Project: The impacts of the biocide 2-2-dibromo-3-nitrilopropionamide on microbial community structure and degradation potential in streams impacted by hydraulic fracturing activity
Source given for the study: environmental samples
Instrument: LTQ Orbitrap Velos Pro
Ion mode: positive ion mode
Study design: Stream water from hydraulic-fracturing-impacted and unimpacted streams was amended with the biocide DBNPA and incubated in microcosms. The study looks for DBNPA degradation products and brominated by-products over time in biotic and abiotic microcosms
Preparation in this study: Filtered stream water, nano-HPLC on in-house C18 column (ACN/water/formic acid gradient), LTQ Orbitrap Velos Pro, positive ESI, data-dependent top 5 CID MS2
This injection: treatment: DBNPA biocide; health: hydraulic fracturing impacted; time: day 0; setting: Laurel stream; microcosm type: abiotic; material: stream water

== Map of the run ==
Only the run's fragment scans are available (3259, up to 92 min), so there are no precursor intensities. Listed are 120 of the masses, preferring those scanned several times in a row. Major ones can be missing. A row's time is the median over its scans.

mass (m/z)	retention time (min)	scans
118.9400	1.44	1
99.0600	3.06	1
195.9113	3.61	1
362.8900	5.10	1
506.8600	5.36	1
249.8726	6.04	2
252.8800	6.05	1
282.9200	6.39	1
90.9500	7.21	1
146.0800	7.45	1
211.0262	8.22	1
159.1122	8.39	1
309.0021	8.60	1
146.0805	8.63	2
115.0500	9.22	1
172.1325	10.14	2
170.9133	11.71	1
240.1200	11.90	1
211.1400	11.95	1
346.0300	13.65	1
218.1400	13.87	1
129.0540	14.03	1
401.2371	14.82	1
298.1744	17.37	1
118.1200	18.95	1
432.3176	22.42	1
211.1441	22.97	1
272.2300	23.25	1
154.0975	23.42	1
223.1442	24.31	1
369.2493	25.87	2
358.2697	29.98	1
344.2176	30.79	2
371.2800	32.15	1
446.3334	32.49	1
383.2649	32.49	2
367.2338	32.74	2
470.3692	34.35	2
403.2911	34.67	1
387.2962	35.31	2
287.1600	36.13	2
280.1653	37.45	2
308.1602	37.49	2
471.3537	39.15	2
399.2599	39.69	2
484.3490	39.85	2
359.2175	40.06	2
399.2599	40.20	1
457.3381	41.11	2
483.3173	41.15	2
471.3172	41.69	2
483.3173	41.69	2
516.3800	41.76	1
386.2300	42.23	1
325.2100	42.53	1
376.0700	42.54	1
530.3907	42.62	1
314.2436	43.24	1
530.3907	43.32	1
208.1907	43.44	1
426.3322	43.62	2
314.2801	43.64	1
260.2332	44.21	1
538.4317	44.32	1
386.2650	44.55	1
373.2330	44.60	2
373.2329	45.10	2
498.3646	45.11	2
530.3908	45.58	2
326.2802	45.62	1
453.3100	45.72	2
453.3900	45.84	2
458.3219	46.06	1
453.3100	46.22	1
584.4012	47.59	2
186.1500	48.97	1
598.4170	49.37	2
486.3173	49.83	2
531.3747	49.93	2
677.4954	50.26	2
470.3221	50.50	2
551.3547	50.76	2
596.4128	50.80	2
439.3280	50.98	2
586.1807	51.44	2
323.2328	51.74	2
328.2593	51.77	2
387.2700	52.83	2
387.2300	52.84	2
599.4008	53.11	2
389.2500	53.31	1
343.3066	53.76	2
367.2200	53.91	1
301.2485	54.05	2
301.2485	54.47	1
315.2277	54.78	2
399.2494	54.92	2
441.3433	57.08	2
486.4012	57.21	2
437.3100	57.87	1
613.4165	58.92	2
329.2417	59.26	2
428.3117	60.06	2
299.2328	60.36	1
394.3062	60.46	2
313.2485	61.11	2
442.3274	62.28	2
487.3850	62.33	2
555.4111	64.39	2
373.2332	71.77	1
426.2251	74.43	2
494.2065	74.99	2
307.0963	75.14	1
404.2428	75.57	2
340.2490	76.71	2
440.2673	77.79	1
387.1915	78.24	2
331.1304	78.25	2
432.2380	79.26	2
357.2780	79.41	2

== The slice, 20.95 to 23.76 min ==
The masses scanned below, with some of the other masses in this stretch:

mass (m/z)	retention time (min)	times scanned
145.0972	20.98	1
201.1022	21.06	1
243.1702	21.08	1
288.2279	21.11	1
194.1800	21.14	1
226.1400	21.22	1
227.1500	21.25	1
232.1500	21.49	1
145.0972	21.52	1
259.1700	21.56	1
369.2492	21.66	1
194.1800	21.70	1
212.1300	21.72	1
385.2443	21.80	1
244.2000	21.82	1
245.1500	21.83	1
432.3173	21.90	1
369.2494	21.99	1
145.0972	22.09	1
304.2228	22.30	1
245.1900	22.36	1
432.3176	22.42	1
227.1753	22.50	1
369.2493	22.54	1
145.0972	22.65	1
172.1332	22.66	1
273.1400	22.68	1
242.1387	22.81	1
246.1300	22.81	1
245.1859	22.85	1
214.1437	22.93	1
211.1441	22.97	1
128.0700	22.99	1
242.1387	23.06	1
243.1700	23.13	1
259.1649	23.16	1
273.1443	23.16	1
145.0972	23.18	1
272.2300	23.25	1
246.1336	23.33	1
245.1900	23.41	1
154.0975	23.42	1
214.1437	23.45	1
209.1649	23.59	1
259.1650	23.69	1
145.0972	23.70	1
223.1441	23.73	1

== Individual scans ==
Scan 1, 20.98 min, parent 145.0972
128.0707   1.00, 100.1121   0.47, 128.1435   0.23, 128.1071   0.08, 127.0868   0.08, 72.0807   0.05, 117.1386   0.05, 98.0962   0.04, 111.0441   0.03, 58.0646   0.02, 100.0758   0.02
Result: Tentatively Adipamide, NC(=O)CCCCC(N)=O (C6H12N2O2, [M+H]+).
Peaks: m/z 72.0807 C4H10N+ loss of C2H3NO2; m/z 127.0868 C6H11N2O+ loss of H2O; m/z 128.0707 C6H10NO2+ loss of NH3
Ranked candidates for C6H12N2O2 [M+H]+: Adipamide, NC(=O)CCCCC(N)=O 0.65; not listed 0.35

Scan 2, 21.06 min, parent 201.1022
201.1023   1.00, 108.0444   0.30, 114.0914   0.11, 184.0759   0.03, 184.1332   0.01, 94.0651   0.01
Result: [M+H]+ of C12H12N2O; probably 4,4`-Oxydianiline, Nc1ccc(Oc2ccc(N)cc2)cc1 or a near isomer. Class: Benzene and substituted derivatives.
Peaks: m/z 108.0444 C6H6NO+ loss of C6H7N; m/z 184.0759 C12H10NO+ loss of NH3; m/z 201.1023 C12H13N2O+ (precursor)
Ranked candidates for C12H12N2O [M+H]+: 4,4`-Oxydianiline, Nc1ccc(Oc2ccc(N)cc2)cc1 0.38; not listed 0.62

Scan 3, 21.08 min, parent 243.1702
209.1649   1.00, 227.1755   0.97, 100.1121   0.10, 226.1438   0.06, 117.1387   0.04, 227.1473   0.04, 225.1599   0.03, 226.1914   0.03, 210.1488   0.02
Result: Tentative composition C12H23N2O3+.

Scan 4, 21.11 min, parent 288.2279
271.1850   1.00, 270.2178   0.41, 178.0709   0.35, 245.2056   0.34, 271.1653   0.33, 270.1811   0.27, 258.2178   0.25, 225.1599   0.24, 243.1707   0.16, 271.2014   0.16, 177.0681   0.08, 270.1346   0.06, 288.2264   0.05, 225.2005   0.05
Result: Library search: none. Formula: undetermined. Mass differences fit NH3 to 271.2014, H2O to 270.2178, CH2O to 258.2178, C2H7N to 243.1707.

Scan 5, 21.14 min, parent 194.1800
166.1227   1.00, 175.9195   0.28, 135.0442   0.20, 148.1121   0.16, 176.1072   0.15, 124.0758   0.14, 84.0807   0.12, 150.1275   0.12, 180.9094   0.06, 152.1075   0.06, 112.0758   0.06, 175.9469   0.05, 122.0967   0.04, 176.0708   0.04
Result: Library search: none. Formula: undetermined.

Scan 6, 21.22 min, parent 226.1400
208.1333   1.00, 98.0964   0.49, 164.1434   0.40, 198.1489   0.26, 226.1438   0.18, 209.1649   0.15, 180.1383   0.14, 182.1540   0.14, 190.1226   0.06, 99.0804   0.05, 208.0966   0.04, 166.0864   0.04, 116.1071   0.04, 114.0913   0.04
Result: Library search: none. Formula: undetermined. Small ions: 98.0964 C6H12N+.

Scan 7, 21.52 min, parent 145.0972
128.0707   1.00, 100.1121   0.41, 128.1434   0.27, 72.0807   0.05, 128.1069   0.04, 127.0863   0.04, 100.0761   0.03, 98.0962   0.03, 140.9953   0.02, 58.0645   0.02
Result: Tentatively Adipamide, NC(=O)CCCCC(N)=O (C6H12N2O2, [M+H]+).
Peaks: m/z 72.0807 C4H10N+ loss of C2H3NO2; m/z 127.0863 C6H11N2O+ loss of H2O; m/z 128.0707 C6H10NO2+ loss of NH3
Ranked candidates for C6H12N2O2 [M+H]+: Adipamide, NC(=O)CCCCC(N)=O 0.65; not listed 0.35

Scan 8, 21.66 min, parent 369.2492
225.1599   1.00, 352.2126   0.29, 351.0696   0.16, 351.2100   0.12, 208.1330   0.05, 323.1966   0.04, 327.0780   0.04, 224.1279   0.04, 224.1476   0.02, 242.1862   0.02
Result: Tentative composition C18H33N4O4+.
Peaks: m/z 208.1330 C12H18NO2+ loss of C6H15N3O2; m/z 225.1599 C12H21N2O2+ loss of C6H12N2O2; m/z 323.1966 C17H27N2O4+ loss of CH6N2

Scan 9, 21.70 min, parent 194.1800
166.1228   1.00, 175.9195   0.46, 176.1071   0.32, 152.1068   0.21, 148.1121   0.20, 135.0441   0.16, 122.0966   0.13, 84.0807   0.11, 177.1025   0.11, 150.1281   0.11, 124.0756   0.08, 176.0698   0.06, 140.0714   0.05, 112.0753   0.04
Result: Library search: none. Formula: undetermined. Small ions: 150.1281 C10H16N+.

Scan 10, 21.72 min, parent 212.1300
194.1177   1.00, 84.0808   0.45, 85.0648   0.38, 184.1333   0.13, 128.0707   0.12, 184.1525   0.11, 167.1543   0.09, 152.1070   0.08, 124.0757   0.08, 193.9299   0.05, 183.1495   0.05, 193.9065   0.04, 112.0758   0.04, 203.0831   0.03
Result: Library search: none. Formula: undetermined. Small ions: 84.0808 C5H10N+. Commonly read as 84.0808 (lysine or pipecolate immonium), though other structures fit.

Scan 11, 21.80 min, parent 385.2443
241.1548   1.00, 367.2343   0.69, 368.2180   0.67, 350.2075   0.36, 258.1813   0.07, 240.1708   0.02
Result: Likely formula C18H32N4O5 ([M+H]+, ion C18H33N4O5+).
Peaks: m/z 241.1548 C12H21N2O3+ loss of C6H12N2O2; m/z 258.1813 C12H24N3O3+ loss of C6H9NO2; m/z 350.2075 C18H28N3O4+ loss of H2O + NH3; m/z 367.2343 C18H31N4O4+ loss of H2O; m/z 368.2180 C18H30N3O5+ loss of NH3

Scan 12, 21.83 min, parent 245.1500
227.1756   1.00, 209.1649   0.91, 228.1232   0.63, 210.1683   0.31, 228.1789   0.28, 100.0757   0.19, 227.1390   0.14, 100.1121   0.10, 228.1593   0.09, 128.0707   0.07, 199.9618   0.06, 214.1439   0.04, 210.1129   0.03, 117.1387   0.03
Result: Tentative composition C11H21N2O4+. Some main peaks are unassigned, so the spectrum may be mixed.

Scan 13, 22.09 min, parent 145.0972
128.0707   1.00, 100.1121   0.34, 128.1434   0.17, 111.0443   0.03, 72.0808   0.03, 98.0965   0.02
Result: Tentatively Adipamide, NC(=O)CCCCC(N)=O (C6H12N2O2, [M+H]+).
Peaks: m/z 128.0707 C6H10NO2+ loss of NH3
Ranked candidates for C6H12N2O2 [M+H]+: Adipamide, NC(=O)CCCCC(N)=O 0.66; not listed 0.34

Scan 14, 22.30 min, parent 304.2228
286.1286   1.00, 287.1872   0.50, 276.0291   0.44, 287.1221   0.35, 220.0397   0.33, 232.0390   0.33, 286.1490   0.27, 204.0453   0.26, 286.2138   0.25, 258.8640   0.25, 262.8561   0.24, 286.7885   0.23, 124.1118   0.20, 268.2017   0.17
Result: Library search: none. Formula: undetermined. Mass differences fit H2O to 286.2138, 2 H2O to 268.2017. Small ions: 124.1118 C8H14N+.

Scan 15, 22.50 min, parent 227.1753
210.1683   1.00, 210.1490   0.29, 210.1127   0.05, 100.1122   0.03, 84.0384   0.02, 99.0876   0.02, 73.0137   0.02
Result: Tentative composition C12H23N2O2+. Another ion of the same compound would help confirm this. Some main peaks are unassigned, so the spectrum may be mixed.

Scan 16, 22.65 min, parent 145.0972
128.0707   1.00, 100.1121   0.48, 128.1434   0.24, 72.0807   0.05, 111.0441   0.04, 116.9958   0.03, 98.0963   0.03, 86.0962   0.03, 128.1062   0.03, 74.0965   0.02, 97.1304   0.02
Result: Tentatively Adipamide, NC(=O)CCCCC(N)=O (C6H12N2O2, [M+H]+).
Peaks: m/z 72.0807 C4H10N+ loss of C2H3NO2; m/z 128.0707 C6H10NO2+ loss of NH3
Ranked candidates for C6H12N2O2 [M+H]+: Adipamide, NC(=O)CCCCC(N)=O 0.65; not listed 0.35

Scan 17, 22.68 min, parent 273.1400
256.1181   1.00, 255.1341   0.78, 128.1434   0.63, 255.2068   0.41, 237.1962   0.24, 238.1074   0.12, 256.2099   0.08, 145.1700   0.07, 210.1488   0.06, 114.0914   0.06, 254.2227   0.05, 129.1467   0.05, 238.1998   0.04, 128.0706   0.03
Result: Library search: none. Formula: undetermined. Small ions: 128.1434 C8H18N+.

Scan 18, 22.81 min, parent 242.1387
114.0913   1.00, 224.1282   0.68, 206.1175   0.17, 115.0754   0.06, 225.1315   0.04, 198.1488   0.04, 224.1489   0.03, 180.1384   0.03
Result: Likely formula C12H19NO4 ([M+H]+, ion C12H20NO4+).
Peaks: m/z 114.0913 C6H12NO+ loss of C6H8O3; m/z 115.0754 C6H11O2+ loss of C6H9NO2; m/z 206.1175 C12H16NO2+ loss of 2 H2O; m/z 224.1282 C12H18NO3+ loss of H2O

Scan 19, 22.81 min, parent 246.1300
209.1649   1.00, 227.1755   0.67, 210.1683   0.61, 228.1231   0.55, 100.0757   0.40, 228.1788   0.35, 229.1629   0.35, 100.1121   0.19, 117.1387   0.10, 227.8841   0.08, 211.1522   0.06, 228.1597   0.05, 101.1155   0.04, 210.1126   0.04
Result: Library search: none. Formula: undetermined. Small ions: 100.1121 C6H14N+.

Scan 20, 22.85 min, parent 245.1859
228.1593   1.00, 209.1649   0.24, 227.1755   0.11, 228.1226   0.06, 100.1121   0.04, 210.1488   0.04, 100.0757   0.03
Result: Likely formula C12H24N2O3 ([M+H]+, ion C12H25N2O3+). This scan alone may not settle the call.
Peaks: m/z 209.1649 C12H21N2O+ loss of 2 H2O; m/z 227.1755 C12H23N2O2+ loss of H2O; m/z 228.1593 C12H22NO3+ loss of NH3
Ranked candidates for C12H24N2O3 [M+H]+: 6-(6-aminohexylamino)-6-oxohexanoic acid, NCCCCCCNC(=O)CCCCC(=O)O (in silico) 0.12; not listed 0.88

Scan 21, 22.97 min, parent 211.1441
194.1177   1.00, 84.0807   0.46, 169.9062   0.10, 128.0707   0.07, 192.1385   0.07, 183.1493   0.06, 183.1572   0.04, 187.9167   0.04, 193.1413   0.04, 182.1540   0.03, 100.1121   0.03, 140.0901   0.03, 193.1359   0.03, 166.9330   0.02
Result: Likely formula C11H18N2O2 ([M+H]+, ion C11H19N2O2+).
Peaks: m/z 84.0807 C5H10N+ loss of C6H9NO2; m/z 128.0707 C6H10NO2+ loss of C5H9N; m/z 183.1493 C10H19N2O+ loss of CO; m/z 194.1177 C11H16NO2+ loss of NH3

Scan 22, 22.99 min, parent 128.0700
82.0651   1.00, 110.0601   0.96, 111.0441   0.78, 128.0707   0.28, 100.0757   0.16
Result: Composition C6H10NO2+; not identified further.
Peaks: m/z 82.0651 C5H8N+ loss of CH2O2; m/z 100.0757 C5H10NO+ loss of CO; m/z 110.0601 C6H8NO+ loss of H2O; m/z 111.0441 C6H7O2+ loss of NH3; m/z 128.0707 C6H10NO2+ (precursor)

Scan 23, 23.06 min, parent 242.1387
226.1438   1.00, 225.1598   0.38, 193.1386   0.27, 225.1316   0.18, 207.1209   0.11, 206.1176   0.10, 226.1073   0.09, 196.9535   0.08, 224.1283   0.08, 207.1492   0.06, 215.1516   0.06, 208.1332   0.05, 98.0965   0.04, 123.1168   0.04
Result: Tentative composition C12H20NO4+.

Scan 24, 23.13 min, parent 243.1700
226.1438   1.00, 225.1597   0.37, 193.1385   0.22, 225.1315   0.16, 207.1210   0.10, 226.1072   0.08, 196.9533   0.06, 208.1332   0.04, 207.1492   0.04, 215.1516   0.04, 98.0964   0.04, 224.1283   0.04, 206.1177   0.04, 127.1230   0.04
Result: Likely formula C12H22N2O3 ([M+H]+, ion C12H23N2O3+).
Peaks: m/z 207.1492 C12H19N2O+ loss of 2 H2O; m/z 208.1332 C12H18NO2+ loss of H2O + NH3; m/z 225.1597 C12H21N2O2+ loss of H2O; m/z 226.1438 C12H20NO3+ loss of NH3
Ranked candidates for C12H22N2O3 [M+H]+: NCCCCCCNC(=O)CC=CCC(=O)O (in silico) 0.14; not listed 0.86

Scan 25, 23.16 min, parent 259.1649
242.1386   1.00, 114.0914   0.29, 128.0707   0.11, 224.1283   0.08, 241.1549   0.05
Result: Likely formula C12H22N2O4 ([M+H]+, ion C12H23N2O4+).
Peaks: m/z 114.0914 C6H12NO+ loss of C6H11NO3; m/z 128.0707 C6H10NO2+ loss of C6H13NO2; m/z 224.1283 C12H18NO3+ loss of H2O + NH3; m/z 241.1549 C12H21N2O3+ loss of H2O; m/z 242.1386 C12H20NO4+ loss of NH3
Ranked candidates for C12H22N2O4 [M+H]+: NC(=O)CCCCC(=O)NCCCCCC(=O)O (in silico) 0.12; not listed 0.88

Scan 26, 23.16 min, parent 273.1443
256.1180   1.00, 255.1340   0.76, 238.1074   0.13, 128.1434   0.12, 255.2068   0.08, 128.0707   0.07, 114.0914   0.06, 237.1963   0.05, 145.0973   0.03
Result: Likely formula C12H20N2O5 ([M+H]+, ion C12H21N2O5+).
Peaks: m/z 114.0914 C6H12NO+ loss of C6H9NO4; m/z 128.0707 C6H10NO2+ loss of C6H11NO3; m/z 128.1434 C8H18N+ loss of C4H3NO5; m/z 238.1074 C12H16NO4+ loss of H2O + NH3; m/z 255.1340 C12H19N2O4+ loss of H2O; m/z 256.1180 C12H18NO5+ loss of NH3

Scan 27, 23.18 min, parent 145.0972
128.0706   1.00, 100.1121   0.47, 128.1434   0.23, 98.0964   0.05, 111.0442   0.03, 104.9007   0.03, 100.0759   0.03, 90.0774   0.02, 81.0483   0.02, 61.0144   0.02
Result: Tentatively Adipamide, NC(=O)CCCCC(N)=O (C6H12N2O2, [M+H]+).
Peaks: m/z 128.0706 C6H10NO2+ loss of NH3
Ranked candidates for C6H12N2O2 [M+H]+: Adipamide, NC(=O)CCCCC(N)=O 0.66; not listed 0.34

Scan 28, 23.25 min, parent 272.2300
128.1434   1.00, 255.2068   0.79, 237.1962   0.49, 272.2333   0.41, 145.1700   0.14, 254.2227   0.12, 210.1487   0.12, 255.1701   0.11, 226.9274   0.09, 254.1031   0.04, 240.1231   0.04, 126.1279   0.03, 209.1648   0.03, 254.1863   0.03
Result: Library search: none. Formula: undetermined. Small ions: 145.1700 C8H21N2+.

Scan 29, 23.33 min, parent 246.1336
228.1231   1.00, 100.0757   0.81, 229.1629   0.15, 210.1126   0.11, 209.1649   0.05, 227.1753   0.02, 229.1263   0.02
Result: Likely formula C11H19NO5 ([M+H]+, ion C11H20NO5+).
Peaks: m/z 100.0757 C5H10NO+ loss of C6H10O4; m/z 210.1126 C11H16NO3+ loss of 2 H2O; m/z 228.1231 C11H18NO4+ loss of H2O

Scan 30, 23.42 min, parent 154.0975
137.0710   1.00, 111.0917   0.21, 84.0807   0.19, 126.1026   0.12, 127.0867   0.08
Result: Composition C7H12N3O+; not identified further.
Peaks: m/z 84.0807 C5H10N+ loss of C2H2N2O; m/z 111.0917 C6H11N2+ loss of HNCO; m/z 126.1026 C6H12N3+ loss of CO; m/z 127.0867 C6H11N2O+ loss of HCN; m/z 137.0710 C7H9N2O+ loss of NH3

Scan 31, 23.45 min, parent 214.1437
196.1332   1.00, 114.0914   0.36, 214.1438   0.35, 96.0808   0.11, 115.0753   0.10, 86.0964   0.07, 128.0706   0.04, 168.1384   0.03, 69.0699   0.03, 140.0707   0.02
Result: Likely formula C11H19NO3 ([M+H]+, ion C11H20NO3+).
Peaks: m/z 86.0964 C5H12N+ loss of C6H8O3; m/z 96.0808 C6H10N+ loss of C5H10O3; m/z 114.0914 C6H12NO+ loss of C5H8O2; m/z 115.0753 C6H11O2+ loss of C5H9NO; m/z 128.0706 C6H10NO2+ loss of C5H10O; m/z 196.1332 C11H18NO2+ loss of H2O; m/z 214.1438 C11H20NO3+ (precursor)

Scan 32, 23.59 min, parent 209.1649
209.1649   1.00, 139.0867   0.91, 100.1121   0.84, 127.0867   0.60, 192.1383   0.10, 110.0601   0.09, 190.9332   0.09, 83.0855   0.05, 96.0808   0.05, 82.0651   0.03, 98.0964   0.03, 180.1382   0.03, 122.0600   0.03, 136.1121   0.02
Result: Likely formula C12H20N2O ([M+H]+, ion C12H21N2O+).
Peaks: m/z 83.0855 C6H11+ loss of C6H10N2O; m/z 96.0808 C6H10N+ loss of C6H11NO; m/z 100.1121 C6H14N+ loss of C6H7NO; m/z 110.0601 C6H8NO+ loss of C6H13N; m/z 127.0867 C6H11N2O+ loss of C6H10; m/z 139.0867 C7H11N2O+ loss of C5H10; m/z 192.1383 C12H18NO+ loss of NH3; m/z 209.1649 C12H21N2O+ (precursor)

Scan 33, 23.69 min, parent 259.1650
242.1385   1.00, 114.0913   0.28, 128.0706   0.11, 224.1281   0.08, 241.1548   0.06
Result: Likely formula C12H22N2O4 ([M+H]+, ion C12H23N2O4+).
Peaks: m/z 114.0913 C6H12NO+ loss of C6H11NO3; m/z 128.0706 C6H10NO2+ loss of C6H13NO2; m/z 224.1281 C12H18NO3+ loss of H2O + NH3; m/z 241.1548 C12H21N2O3+ loss of H2O; m/z 242.1385 C12H20NO4+ loss of NH3
Ranked candidates for C12H22N2O4 [M+H]+: NC(=O)CCCCC(=O)NCCCCCC(=O)O (in silico) 0.12; not listed 0.88

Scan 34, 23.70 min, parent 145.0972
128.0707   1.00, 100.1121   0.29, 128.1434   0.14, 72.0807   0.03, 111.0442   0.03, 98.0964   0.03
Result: Tentatively Adipamide, NC(=O)CCCCC(N)=O (C6H12N2O2, [M+H]+).
Peaks: m/z 128.0707 C6H10NO2+ loss of NH3
Ranked candidates for C6H12N2O2 [M+H]+: Adipamide, NC(=O)CCCCC(N)=O 0.66; not listed 0.34

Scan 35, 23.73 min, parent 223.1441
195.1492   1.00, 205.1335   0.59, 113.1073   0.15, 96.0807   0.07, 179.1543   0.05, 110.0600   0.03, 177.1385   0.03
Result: Composition C12H19N2O2+; not identified further.
Peaks: m/z 96.0807 C6H10N+ loss of C6H9NO2; m/z 113.1073 C6H13N2+ loss of C6H6O2; m/z 179.1543 C11H19N2+ loss of CO2; m/z 195.1492 C11H19N2O+ loss of CO; m/z 205.1335 C12H17N2O+ loss of H2O

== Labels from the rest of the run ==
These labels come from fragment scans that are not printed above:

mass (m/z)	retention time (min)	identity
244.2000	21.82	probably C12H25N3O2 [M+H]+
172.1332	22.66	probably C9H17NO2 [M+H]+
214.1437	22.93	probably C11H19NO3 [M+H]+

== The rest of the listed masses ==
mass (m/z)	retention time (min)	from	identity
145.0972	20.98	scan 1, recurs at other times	tentatively Adipamide, C6H12N2O2 [M+H]+ (perhaps background, or a peak's tail)
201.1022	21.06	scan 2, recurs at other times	likely 4,4`-Oxydianiline or an isomer, C12H12N2O [M+H]+, usually a lab contaminant (perhaps background, or a peak's tail)
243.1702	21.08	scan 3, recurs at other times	tentatively C12H23N2O3+ (perhaps background, or a peak's tail)
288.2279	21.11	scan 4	unknown
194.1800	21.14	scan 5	unknown
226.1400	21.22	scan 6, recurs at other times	unknown (perhaps background, or a peak's tail)
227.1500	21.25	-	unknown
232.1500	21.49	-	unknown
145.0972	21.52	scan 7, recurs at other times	tentatively Adipamide, C6H12N2O2 [M+H]+ (perhaps background, or a peak's tail)
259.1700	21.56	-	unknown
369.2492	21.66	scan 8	tentatively C18H33N4O4+
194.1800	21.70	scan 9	unknown
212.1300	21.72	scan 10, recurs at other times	unknown (perhaps background, or a peak's tail)
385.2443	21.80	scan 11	probably C18H32N4O5 [M+H]+
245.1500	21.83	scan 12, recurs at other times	tentatively C11H21N2O4+ (the spectrum may be mixed) (perhaps background, or a peak's tail)
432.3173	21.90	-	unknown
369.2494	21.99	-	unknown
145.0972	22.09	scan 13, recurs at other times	tentatively Adipamide, C6H12N2O2 [M+H]+ (perhaps background, or a peak's tail)
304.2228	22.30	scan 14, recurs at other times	unknown (perhaps background, or a peak's tail)
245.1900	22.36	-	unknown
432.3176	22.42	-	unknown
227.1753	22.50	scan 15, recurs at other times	tentatively C12H23N2O2+ (the spectrum may be mixed) (perhaps background, or a peak's tail)
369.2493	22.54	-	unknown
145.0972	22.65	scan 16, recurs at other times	tentatively Adipamide, C6H12N2O2 [M+H]+ (perhaps background, or a peak's tail)
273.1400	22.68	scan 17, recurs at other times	unknown (perhaps background, or a peak's tail)
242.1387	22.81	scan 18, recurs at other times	probably C12H19NO4 [M+H]+ (perhaps background, or a peak's tail)
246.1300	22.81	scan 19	unknown
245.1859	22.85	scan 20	probably C12H24N2O3 [M+H]+
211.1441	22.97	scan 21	probably C11H18N2O2 [M+H]+
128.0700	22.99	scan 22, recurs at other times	C6H10NO2+ (perhaps background, or a peak's tail)
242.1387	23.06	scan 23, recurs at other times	tentatively C12H20NO4+ (perhaps background, or a peak's tail)
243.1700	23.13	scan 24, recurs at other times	probably C12H22N2O3 [M+H]+ (perhaps background, or a peak's tail)
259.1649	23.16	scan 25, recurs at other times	probably C12H22N2O4 [M+H]+ (perhaps background, or a peak's tail)
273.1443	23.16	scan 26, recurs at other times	probably C12H20N2O5 [M+H]+ (perhaps background, or a peak's tail)
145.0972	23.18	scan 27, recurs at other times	tentatively Adipamide, C6H12N2O2 [M+H]+ (perhaps background, or a peak's tail)
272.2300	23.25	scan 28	unknown
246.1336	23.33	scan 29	probably C11H19NO5 [M+H]+
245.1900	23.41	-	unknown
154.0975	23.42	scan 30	C7H12N3O+
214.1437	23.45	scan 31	probably C11H19NO3 [M+H]+
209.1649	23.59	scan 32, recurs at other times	probably C12H20N2O [M+H]+ (perhaps background, or a peak's tail)
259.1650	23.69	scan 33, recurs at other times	probably C12H22N2O4 [M+H]+ (perhaps background, or a peak's tail)
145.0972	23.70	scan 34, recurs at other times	tentatively Adipamide, C6H12N2O2 [M+H]+ (perhaps background, or a peak's tail)
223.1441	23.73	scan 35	C12H19N2O2+